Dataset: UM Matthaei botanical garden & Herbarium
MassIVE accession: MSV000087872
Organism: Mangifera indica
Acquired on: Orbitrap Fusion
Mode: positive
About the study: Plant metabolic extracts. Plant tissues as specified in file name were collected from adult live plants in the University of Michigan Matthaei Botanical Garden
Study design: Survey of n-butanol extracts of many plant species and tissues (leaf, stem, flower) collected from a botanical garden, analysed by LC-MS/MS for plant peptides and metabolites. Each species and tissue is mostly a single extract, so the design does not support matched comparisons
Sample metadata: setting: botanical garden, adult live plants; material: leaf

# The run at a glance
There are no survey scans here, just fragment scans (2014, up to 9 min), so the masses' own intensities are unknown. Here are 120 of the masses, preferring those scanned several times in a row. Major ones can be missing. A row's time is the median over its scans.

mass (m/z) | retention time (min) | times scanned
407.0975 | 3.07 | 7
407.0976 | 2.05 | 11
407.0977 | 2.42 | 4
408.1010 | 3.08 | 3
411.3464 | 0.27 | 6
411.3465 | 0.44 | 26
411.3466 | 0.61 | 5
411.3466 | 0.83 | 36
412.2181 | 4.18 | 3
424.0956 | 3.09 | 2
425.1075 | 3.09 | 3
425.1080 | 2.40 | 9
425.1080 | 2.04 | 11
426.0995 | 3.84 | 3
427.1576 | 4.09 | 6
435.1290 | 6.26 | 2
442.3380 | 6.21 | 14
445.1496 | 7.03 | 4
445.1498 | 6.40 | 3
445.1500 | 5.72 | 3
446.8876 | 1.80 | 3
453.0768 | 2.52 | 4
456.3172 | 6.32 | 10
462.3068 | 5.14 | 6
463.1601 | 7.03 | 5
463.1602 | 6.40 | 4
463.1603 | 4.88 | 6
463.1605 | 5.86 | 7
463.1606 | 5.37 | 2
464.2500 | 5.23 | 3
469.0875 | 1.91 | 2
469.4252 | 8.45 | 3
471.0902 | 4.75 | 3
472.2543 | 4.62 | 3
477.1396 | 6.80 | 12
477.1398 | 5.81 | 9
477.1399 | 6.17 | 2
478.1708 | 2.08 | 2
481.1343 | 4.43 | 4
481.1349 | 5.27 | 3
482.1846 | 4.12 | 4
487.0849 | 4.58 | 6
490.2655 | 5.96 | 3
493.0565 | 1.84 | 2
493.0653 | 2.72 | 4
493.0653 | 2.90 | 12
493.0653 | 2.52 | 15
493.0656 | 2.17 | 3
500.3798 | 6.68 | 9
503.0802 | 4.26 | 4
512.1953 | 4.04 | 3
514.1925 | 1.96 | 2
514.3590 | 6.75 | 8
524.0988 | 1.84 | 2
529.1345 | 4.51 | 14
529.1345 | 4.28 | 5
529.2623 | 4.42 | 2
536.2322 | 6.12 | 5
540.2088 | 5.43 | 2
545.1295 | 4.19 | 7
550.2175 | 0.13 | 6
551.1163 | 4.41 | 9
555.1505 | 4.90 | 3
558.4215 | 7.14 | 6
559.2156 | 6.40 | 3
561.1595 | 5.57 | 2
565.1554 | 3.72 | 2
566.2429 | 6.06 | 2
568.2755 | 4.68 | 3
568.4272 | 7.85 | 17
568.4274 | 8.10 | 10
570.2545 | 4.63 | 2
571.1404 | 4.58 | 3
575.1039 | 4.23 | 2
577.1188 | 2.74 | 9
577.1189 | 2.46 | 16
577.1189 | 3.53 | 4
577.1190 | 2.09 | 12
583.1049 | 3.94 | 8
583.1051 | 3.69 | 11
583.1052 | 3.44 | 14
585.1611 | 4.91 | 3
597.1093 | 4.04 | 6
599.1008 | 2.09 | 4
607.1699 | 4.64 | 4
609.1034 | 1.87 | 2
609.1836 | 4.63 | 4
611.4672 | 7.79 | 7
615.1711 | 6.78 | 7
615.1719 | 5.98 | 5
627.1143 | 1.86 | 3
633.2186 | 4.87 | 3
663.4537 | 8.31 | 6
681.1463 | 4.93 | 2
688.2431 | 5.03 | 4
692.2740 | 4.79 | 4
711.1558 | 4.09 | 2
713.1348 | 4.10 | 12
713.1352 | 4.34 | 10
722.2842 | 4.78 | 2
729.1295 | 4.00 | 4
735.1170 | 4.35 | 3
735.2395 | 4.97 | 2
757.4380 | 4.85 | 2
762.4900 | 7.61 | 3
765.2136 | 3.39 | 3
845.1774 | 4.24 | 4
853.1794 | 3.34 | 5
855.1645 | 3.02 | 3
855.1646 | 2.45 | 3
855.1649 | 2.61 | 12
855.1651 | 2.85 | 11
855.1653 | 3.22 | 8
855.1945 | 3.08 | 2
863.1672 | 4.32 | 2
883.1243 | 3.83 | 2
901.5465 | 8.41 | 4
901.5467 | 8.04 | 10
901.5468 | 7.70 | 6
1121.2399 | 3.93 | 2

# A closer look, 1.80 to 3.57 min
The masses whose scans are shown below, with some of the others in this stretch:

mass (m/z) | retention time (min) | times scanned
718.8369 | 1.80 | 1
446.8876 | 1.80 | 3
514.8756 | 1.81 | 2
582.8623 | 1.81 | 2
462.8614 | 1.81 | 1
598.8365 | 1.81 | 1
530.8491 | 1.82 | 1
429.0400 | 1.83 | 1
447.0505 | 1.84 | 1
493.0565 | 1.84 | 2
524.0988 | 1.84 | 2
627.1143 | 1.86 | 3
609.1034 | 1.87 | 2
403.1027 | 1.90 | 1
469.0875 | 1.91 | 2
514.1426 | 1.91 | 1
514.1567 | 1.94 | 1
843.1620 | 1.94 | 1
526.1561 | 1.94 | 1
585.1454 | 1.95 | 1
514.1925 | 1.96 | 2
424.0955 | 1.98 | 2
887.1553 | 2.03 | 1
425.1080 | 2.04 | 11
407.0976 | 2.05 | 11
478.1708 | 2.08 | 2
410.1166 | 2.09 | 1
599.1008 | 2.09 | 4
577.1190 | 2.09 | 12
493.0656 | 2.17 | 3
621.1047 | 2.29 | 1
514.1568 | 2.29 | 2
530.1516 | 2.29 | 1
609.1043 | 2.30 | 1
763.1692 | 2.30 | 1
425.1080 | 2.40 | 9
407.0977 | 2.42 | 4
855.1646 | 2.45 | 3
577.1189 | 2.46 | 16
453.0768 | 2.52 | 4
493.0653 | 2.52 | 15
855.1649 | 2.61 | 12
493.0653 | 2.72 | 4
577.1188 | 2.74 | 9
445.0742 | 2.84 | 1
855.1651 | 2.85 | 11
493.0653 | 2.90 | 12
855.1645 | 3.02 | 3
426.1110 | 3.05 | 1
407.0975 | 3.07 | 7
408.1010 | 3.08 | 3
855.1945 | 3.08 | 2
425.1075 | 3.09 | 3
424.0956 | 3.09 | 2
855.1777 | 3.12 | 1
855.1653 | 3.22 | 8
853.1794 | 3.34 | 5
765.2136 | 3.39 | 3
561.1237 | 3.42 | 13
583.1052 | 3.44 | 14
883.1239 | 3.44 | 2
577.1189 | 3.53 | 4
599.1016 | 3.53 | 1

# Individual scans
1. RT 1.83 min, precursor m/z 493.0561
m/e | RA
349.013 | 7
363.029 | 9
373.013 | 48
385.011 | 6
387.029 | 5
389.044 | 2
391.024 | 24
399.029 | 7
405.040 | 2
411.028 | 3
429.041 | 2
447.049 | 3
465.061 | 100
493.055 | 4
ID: Losses from the precursor: CO to 465.061. Tentative formulas, best first: C23H18NaO9S+, score 0.58. Top candidate: [M+Na]+ of C23H18O9S. Under C23H18NaO9S+: fragment formulas: 465.061 C22H18NaO8S+, 399.029 C21H12NaO5S+, 391.024 C19H12NaO6S+, 387.029 C20H12NaO5S+, 373.013 C19H10NaO5S+, 363.029 C18H12NaO5S+.

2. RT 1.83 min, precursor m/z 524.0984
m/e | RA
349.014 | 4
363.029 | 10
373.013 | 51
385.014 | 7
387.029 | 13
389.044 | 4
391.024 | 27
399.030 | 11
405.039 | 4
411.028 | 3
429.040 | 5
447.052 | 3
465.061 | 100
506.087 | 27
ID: Losses from the precursor: H2O to 506.087. Tentative formulas, best first: C29H18NO9+, score 0.81.

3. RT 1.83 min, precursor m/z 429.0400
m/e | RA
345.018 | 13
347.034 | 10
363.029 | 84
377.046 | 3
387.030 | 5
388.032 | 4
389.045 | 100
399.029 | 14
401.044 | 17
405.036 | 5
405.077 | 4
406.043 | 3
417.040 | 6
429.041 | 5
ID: Losses from the precursor: CO to 401.044, CH2O to 399.029.

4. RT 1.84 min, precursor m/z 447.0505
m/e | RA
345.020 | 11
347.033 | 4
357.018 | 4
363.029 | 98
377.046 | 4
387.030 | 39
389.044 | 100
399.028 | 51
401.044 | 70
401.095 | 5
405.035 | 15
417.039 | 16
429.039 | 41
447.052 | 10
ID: Losses from the precursor: H2O to 429.039, CH2O to 417.039, CH2O2 to 401.044, C2H4O2 to 387.030. Tentative formulas, best first: C14H20N2NaO9S2+, score 0.64. Top candidate: [M+Na]+ of C14H20N2O9S2. Under C14H20N2NaO9S2+: assigned ions: 429.039 C14H18N2NaO8S2+, 417.039 C13H18N2NaO8S2+, 401.044 C13H18N2NaO7S2+, 399.028 C13H16N2NaO7S2+, 389.044 C12H18N2NaO7S2+, 387.030 C12H16N2NaO7S2+, 363.029 C10H16N2NaO7S2+, 357.018 C11H14N2NaO6S2+.

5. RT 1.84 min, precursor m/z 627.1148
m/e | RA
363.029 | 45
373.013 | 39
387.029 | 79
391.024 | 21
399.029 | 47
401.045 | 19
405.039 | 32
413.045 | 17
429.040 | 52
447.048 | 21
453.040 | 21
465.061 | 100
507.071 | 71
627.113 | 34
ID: Losses from the precursor: C6H10O5 to 465.061. Tentative formulas, best first: C21H27N2O20+, score 0.15.

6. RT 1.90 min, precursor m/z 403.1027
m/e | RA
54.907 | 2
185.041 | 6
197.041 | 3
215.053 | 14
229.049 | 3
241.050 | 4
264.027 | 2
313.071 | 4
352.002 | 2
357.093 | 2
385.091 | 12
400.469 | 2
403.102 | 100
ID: Ion formula probably C20H19O9+. Possibly formed in the source.

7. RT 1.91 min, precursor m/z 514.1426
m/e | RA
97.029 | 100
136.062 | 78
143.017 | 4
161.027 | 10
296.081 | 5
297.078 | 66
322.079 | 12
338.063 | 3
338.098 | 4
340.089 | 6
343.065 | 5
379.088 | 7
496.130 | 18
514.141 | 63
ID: By mass alone: 136.062 C5H6N5+, 97.029 C5H5O2+. Often a marker: 136.062 (protonated adenine); isomers are possible. Tentative formulas, best first: C18H19F3N9O6+, score 0.33.

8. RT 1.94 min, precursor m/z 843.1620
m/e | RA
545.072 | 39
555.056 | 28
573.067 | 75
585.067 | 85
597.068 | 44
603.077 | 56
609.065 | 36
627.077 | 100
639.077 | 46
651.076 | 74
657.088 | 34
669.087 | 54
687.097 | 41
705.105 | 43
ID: Ion formula probably C38H35O22+.

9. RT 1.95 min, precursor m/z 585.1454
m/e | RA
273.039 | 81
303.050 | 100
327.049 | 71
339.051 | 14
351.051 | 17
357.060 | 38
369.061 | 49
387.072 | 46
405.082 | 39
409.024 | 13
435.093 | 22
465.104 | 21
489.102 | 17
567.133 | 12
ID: C25H29O16+; most likely C25H28O16 as [M+H]+. No structure assigned. Likely class: Benzopyrans.
Ranked candidates for C25H28O16 [M+H]+:
Neomangiferin, O=c1c2cc(OC3OC(CO)C(O)C(O)C3O)c(O)cc2oc2cc(O)c(C3OC(CO)C(O)C(O)C3O)c(O)c12 14%
O=c1c2cc(O)c(OC3OC(CO)C(O)C(O)C3O)cc2oc2cc(O)c(C3OC(CO)C(O)C(O)C3O)c(O)c12 6%
not listed 80%
Fragment ions:
567.133: C25H27O15+ loss of H2O
489.102: C23H21O12+
465.104: C21H21O12+
435.093: C20H19O11+
409.024: C13H13O15+
405.082: C19H17O10+
387.072: C19H15O9+
357.060: C18H13O8+
327.049: C17H11O7+
303.050: C15H11O7+
273.039: C14H9O6+

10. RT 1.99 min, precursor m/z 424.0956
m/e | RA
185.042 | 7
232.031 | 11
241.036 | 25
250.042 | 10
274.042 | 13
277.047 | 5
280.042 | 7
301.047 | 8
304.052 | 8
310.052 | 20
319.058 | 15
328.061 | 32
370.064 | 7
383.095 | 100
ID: Ion formula C19H19O11+; adduct and structure open. The selected precursor is its M+1 isotope peak.

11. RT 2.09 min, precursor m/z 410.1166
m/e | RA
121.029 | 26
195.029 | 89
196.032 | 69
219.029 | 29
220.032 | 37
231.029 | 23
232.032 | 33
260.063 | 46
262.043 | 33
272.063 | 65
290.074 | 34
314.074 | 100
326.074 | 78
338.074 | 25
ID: Ion formula probably C19H21O10+. The selected precursor is its M+1 isotope peak.

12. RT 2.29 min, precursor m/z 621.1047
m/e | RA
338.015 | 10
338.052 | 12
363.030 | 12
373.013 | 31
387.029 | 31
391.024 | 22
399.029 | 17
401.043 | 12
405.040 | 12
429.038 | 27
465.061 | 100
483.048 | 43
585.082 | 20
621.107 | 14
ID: Losses from the precursor: 2 H2O to 585.082. Tentative formulas, best first: C22H25N2O19+, score 0.15.

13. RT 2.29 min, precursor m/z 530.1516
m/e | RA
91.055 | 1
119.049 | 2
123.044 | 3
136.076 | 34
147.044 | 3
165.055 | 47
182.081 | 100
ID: Tentative formulas, best first: C22H28NO14+, score 0.86. Top candidate: [M+NH4]+ of C22H24O14. Under C22H28NO14+: assigned product ions: 182.081 C9H12NO3+, 165.055 C9H9O3+.

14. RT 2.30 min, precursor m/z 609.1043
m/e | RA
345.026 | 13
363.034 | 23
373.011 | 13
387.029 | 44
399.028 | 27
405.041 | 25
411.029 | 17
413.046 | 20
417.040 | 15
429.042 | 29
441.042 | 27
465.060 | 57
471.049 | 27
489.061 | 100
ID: Losses from the precursor: C6H12O6 to 429.042. Tentative formulas, best first: C21H25N2O19+, score 0.13.

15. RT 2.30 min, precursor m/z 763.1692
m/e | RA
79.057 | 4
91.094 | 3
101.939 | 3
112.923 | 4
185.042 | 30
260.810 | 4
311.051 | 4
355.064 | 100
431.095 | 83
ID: Ion formula probably C32H36NaO20+.
Fragment ions:
431.095: C19H20NaO10+
355.064: C13H16NaO10+
185.042: C6H10NaO5+

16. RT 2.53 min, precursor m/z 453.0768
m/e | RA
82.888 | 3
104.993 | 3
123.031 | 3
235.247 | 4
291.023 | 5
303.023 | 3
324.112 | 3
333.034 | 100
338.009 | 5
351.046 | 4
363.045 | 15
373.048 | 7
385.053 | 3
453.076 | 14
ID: Ion formula probably C21H22ClO7S+.
Ranked candidates for C21H21ClO7S [M+H]+:
O=C(c1ccc2c(c1)SCCO2)c1cc(C2OC(CO)C(O)C(O)C2O)ccc1Cl 6%
CSc1ccc(C(=O)c2cc3c(cc2Cl)COC32OC(CO)C(O)C(O)C2O)cc1 (in silico) 5%
not listed 89%
Fragment ions:
453.076: C21H22ClO7S+ (precursor)
373.048: C19H14ClO6+
363.045: C18H16ClO4S+ loss of C3H6O3
351.046: C17H16ClO4S+
333.034: C17H14ClO3S+
291.023: C15H12ClO2S+

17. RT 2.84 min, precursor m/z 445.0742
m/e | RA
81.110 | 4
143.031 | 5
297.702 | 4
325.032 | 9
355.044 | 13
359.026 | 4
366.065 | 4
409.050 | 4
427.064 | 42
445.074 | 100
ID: [M+Na]+ of C19H18O11; best candidate, uncertain: Mangiferin, O=c1c2cc(O)c(O)cc2oc2cc(O)c(C3OC(CO)C(O)C(O)C3O)c(O)c12. Likely class: Benzopyrans. Another ion of the same compound would help confirm this.
Fragment ions:
445.074: C19H18NaO11+ (precursor)
427.064: C19H16NaO10+ loss of H2O
355.044: C18H11O8+
325.032: C15H10NaO7+
143.031: C4H8NaO4+

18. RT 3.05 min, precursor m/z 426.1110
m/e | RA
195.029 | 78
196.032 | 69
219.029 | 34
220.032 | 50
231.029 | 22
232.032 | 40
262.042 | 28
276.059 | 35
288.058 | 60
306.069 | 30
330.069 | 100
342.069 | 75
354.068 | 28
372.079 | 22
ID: Ion formula C19H21O11+; adduct and structure open. The selected precursor is its M+1 isotope peak.

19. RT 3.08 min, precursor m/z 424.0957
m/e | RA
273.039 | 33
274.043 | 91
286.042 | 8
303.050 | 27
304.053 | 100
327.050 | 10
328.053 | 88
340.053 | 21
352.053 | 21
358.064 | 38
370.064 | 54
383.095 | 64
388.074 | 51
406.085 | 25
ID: Ion formula C19H19O11+; adduct and structure open. The selected precursor is its M+1 isotope peak.

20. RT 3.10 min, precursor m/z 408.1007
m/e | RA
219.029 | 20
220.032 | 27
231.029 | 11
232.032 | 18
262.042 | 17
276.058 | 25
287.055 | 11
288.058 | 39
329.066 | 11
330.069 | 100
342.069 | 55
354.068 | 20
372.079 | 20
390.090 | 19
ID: Ion formula C19H19O10+; adduct and structure open. The selected precursor is its M+1 isotope peak.

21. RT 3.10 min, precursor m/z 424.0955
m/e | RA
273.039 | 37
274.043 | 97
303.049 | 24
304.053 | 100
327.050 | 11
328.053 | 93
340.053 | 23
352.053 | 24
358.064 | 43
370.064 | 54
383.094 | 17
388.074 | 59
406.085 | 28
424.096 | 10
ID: Ion formula C19H19O11+; adduct and structure open. The selected precursor is its M+1 isotope peak.

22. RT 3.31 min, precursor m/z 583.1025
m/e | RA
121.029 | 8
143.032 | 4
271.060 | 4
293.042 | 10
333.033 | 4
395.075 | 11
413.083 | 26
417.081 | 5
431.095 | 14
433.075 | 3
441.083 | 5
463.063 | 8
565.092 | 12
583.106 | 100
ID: Likely O=C(OC1C(c2c(O)cc(O)c(C(=O)c3ccc(O)cc3)c2O)OC(CO)C(O)C1O)c1cc(O)c(O)c(O)c1 or a close isomer (C26H24O14, [M+Na]+). Likely class: Organooxygen compounds.
Ranked candidates for C26H24O14 [M+Na]+:
O=C(OC1C(c2c(O)cc(O)c(C(=O)c3ccc(O)cc3)c2O)OC(CO)C(O)C1O)c1cc(O)c(O)c(O)c1 43%
not listed 57%
Fragment ions:
583.106: C26H24NaO14+ (precursor)
463.063: C22H16NaO10+
441.083: C22H17O10+
433.075: C18H18NaO11+
431.095: C19H20NaO10+
413.083: C19H18NaO9+
293.042: C15H10NaO5+
271.060: C15H11O5+
143.032: C4H8NaO4+
121.029: C7H5O2+

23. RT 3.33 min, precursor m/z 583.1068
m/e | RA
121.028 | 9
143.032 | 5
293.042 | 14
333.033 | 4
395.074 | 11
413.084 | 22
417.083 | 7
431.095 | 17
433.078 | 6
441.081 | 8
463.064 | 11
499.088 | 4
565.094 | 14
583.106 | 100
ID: Likely O=C(OC1C(c2c(O)cc(O)c(C(=O)c3ccc(O)cc3)c2O)OC(CO)C(O)C1O)c1cc(O)c(O)c(O)c1 or a close isomer (C26H24O14, [M+Na]+). Likely class: Organooxygen compounds.
Ranked candidates for C26H24O14 [M+Na]+:
O=C(OC1C(c2c(O)cc(O)c(C(=O)c3ccc(O)cc3)c2O)OC(CO)C(O)C1O)c1cc(O)c(O)c(O)c1 43%
not listed 57%
Fragment ions:
583.106: C26H24NaO14+ (precursor)
565.094: C26H22NaO13+ loss of H2O
499.088: C24H19O12+ loss of C2H5NaO2
441.081: C22H17O10+
433.078: C20H17O11+
431.095: C19H20NaO10+
417.083: C20H17O10+
413.084: C19H18NaO9+
395.074: C19H16NaO8+
293.042: C15H10NaO5+
143.032: C4H8NaO4+
121.028: C7H5O2+

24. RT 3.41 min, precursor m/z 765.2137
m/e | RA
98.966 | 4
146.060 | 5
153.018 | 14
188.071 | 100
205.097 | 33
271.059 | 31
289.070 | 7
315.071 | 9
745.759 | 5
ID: Ion formula probably C33H40NaO19+. The selected precursor is its M+2 isotope peak.

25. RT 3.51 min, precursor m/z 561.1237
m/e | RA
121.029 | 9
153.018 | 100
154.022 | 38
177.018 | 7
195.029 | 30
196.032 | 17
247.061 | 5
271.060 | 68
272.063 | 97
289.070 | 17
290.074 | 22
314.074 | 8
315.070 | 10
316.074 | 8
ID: Tentatively O=C(OC1C(c2c(O)cc(O)c(C(=O)c3ccc(O)cc3)c2O)OC(CO)C(O)C1O)c1cc(O)c(O)c(O)c1 or a related isomer (C26H24O14, [M+H]+). Likely class: Organooxygen compounds.
Ranked candidates for C26H24O14 [M+H]+:
O=C(OC1C(c2c(O)cc(O)c(C(=O)c3ccc(O)cc3)c2O)OC(CO)C(O)C1O)c1cc(O)c(O)c(O)c1 10%
not listed 90%
Fragment ions:
315.070: C13H15O9+
289.070: C15H13O6+
271.060: C15H11O5+
247.061: C13H11O5+
195.029: C9H7O5+
177.018: C9H5O4+
153.018: C7H5O4+
121.029: C7H5O2+

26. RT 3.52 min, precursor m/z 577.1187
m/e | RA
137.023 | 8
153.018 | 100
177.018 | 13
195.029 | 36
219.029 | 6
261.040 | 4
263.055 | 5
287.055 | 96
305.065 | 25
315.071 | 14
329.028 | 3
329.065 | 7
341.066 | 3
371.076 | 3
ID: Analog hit: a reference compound | O=C(OC1C(c2c(O)cc(O)c(C(=O)c3ccc(O)cc3)c2O)OC(CO)C(O)C1O)c1cc(O)c(O)c(O)c1 | [M+H]+ | delta +15.9949 | +O. (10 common, 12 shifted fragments) That gives C26H24O15 ([M+H]+). Most simply an extra oxygen (hydroxylated or oxidized form), position undetermined. The scaffold is a hypothesis.
Fragment ions:
371.076: C19H15O8+
341.066: C18H13O7+
329.065: C17H13O7+
329.028: C16H9O8+
315.071: C13H15O9+
305.065: C15H13O7+
287.055: C15H11O6+
263.055: C13H11O6+
219.029: C11H7O5+
195.029: C9H7O5+
177.018: C9H5O4+
153.018: C7H5O4+
137.023: C7H5O3+

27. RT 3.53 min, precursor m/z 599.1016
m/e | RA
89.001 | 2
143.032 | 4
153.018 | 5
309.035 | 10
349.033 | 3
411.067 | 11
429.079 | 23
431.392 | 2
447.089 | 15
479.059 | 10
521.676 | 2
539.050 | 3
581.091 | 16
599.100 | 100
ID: Comes out with scan 26, and the two masses fit one molecule, C26H24O15, as [M+H]+ there and [M+Na]+ here. That would make the ion C26H24NaO15+.
Ranked candidates for C26H24O15 [M+Na]+:
O=C(OC1C(c2c(O)cc(O)c(C(=O)c3ccc(O)c(O)c3)c2O)OC(CO)C(O)C1O)c1cc(O)c(O)c(O)c1 (in silico) 14%
not listed 86%
Fragment ions:
599.100: C26H24NaO15+ (precursor)
581.091: C26H22NaO14+ loss of H2O
447.089: C19H20NaO11+
429.079: C19H18NaO10+
411.067: C19H16NaO9+
153.018: C7H5O4+
143.032: C4H8NaO4+

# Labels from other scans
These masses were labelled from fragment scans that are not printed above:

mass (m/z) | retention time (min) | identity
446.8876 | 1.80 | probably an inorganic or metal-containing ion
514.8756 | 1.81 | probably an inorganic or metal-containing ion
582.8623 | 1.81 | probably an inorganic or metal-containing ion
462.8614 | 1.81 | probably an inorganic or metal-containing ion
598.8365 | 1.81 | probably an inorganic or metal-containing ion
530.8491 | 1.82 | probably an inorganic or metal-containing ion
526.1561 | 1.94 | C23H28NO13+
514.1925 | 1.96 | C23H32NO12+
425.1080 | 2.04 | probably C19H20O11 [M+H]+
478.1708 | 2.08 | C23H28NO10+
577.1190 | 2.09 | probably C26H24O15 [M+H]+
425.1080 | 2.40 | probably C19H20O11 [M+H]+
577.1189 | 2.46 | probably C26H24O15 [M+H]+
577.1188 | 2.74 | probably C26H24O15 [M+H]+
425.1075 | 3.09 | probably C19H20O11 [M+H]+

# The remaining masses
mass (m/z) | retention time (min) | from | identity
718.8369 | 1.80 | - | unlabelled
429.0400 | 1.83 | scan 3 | unlabelled
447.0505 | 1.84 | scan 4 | unlabelled
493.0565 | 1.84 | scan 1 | unlabelled
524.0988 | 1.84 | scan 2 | unlabelled
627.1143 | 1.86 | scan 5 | unlabelled
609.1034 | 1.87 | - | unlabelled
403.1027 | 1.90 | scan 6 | tentatively C20H19O9+
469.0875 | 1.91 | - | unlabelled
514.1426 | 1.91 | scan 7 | unlabelled
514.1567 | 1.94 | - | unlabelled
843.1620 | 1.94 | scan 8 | tentatively C38H35O22+
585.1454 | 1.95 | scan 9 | probably C25H28O16 [M+H]+
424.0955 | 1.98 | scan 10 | perhaps an isotope peak of C19H19O11+
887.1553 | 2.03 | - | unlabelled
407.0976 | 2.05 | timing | probably [M+H-H2O]+ of the molecule that gives 425.1080 (C19H20O11)
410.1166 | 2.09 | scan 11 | perhaps an isotope peak of C19H21O10+
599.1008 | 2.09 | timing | probably [M+Na]+ of the molecule that gives 577.1190 (C26H24O15)
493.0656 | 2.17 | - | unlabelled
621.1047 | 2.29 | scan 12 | unlabelled
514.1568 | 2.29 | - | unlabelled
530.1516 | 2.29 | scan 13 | unlabelled
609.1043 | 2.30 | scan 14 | unlabelled
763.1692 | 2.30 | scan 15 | tentatively C32H36NaO20+
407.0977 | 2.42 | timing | probably [M+H-H2O]+ of the molecule that gives 425.1080 (C19H20O11)
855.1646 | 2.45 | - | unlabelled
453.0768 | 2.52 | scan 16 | tentatively C21H22ClO7S+
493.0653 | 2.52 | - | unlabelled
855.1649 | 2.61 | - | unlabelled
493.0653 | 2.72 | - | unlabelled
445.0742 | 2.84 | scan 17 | tentatively Mangiferin, C19H18O11 [M+Na]+
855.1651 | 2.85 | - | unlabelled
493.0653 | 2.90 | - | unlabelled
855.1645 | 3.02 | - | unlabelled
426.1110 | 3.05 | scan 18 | perhaps an isotope peak of C19H21O11+
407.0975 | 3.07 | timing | probably [M+H-H2O]+ of the molecule that gives 425.1075 (C19H20O11)
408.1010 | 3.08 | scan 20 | perhaps an isotope peak of C19H19O10+
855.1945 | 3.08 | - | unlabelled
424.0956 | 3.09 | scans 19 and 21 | perhaps an isotope peak of C19H19O11+
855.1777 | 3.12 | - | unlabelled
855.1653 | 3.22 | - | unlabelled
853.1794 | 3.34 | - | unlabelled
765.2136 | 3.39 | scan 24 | perhaps an isotope peak of C33H40NaO19+
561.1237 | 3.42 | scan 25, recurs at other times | tentatively O=C(OC1C(c2c(O)cc(O)c(C(=O)c3ccc(O)cc3)c2O)OC(CO)C(O)C1O)c1cc(O)c(O)c(O)c1 or an isomer, C26H24O14 [M+H]+ (perhaps background, or a peak's tail)
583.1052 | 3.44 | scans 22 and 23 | likely O=C(OC1C(c2c(O)cc(O)c(C(=O)c3ccc(O)cc3)c2O)OC(CO)C(O)C1O)c1cc(O)c(O)c(O)c1 or an isomer, C26H24O14 [M+Na]+
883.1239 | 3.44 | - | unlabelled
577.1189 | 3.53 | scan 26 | probably C26H24O15 [M+H]+
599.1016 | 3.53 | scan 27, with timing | probably [M+Na]+ of the molecule that gives 577.1189 (C26H24O15)

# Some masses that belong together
- At 2.04 min, 2 masses probably come from one molecule, C19H20O11: 425.1080 [M+H]+ and 407.0976 [M+H-H2O]+.
- At 2.09 min, 2 masses probably come from one molecule, C26H24O15: 577.1190 [M+H]+ and 599.1008 [M+Na]+.
- At 2.40 min, 2 masses probably come from one molecule, C19H20O11: 425.1080 [M+H]+ and 407.0977 [M+H-H2O]+.
- At 3.09 min, 2 masses probably come from one molecule, C19H20O11: 425.1075 [M+H]+ and 407.0975 [M+H-H2O]+.
- At 3.53 min, 2 masses probably come from one molecule, C26H24O15: 577.1189 [M+H]+ and 599.1016 [M+Na]+.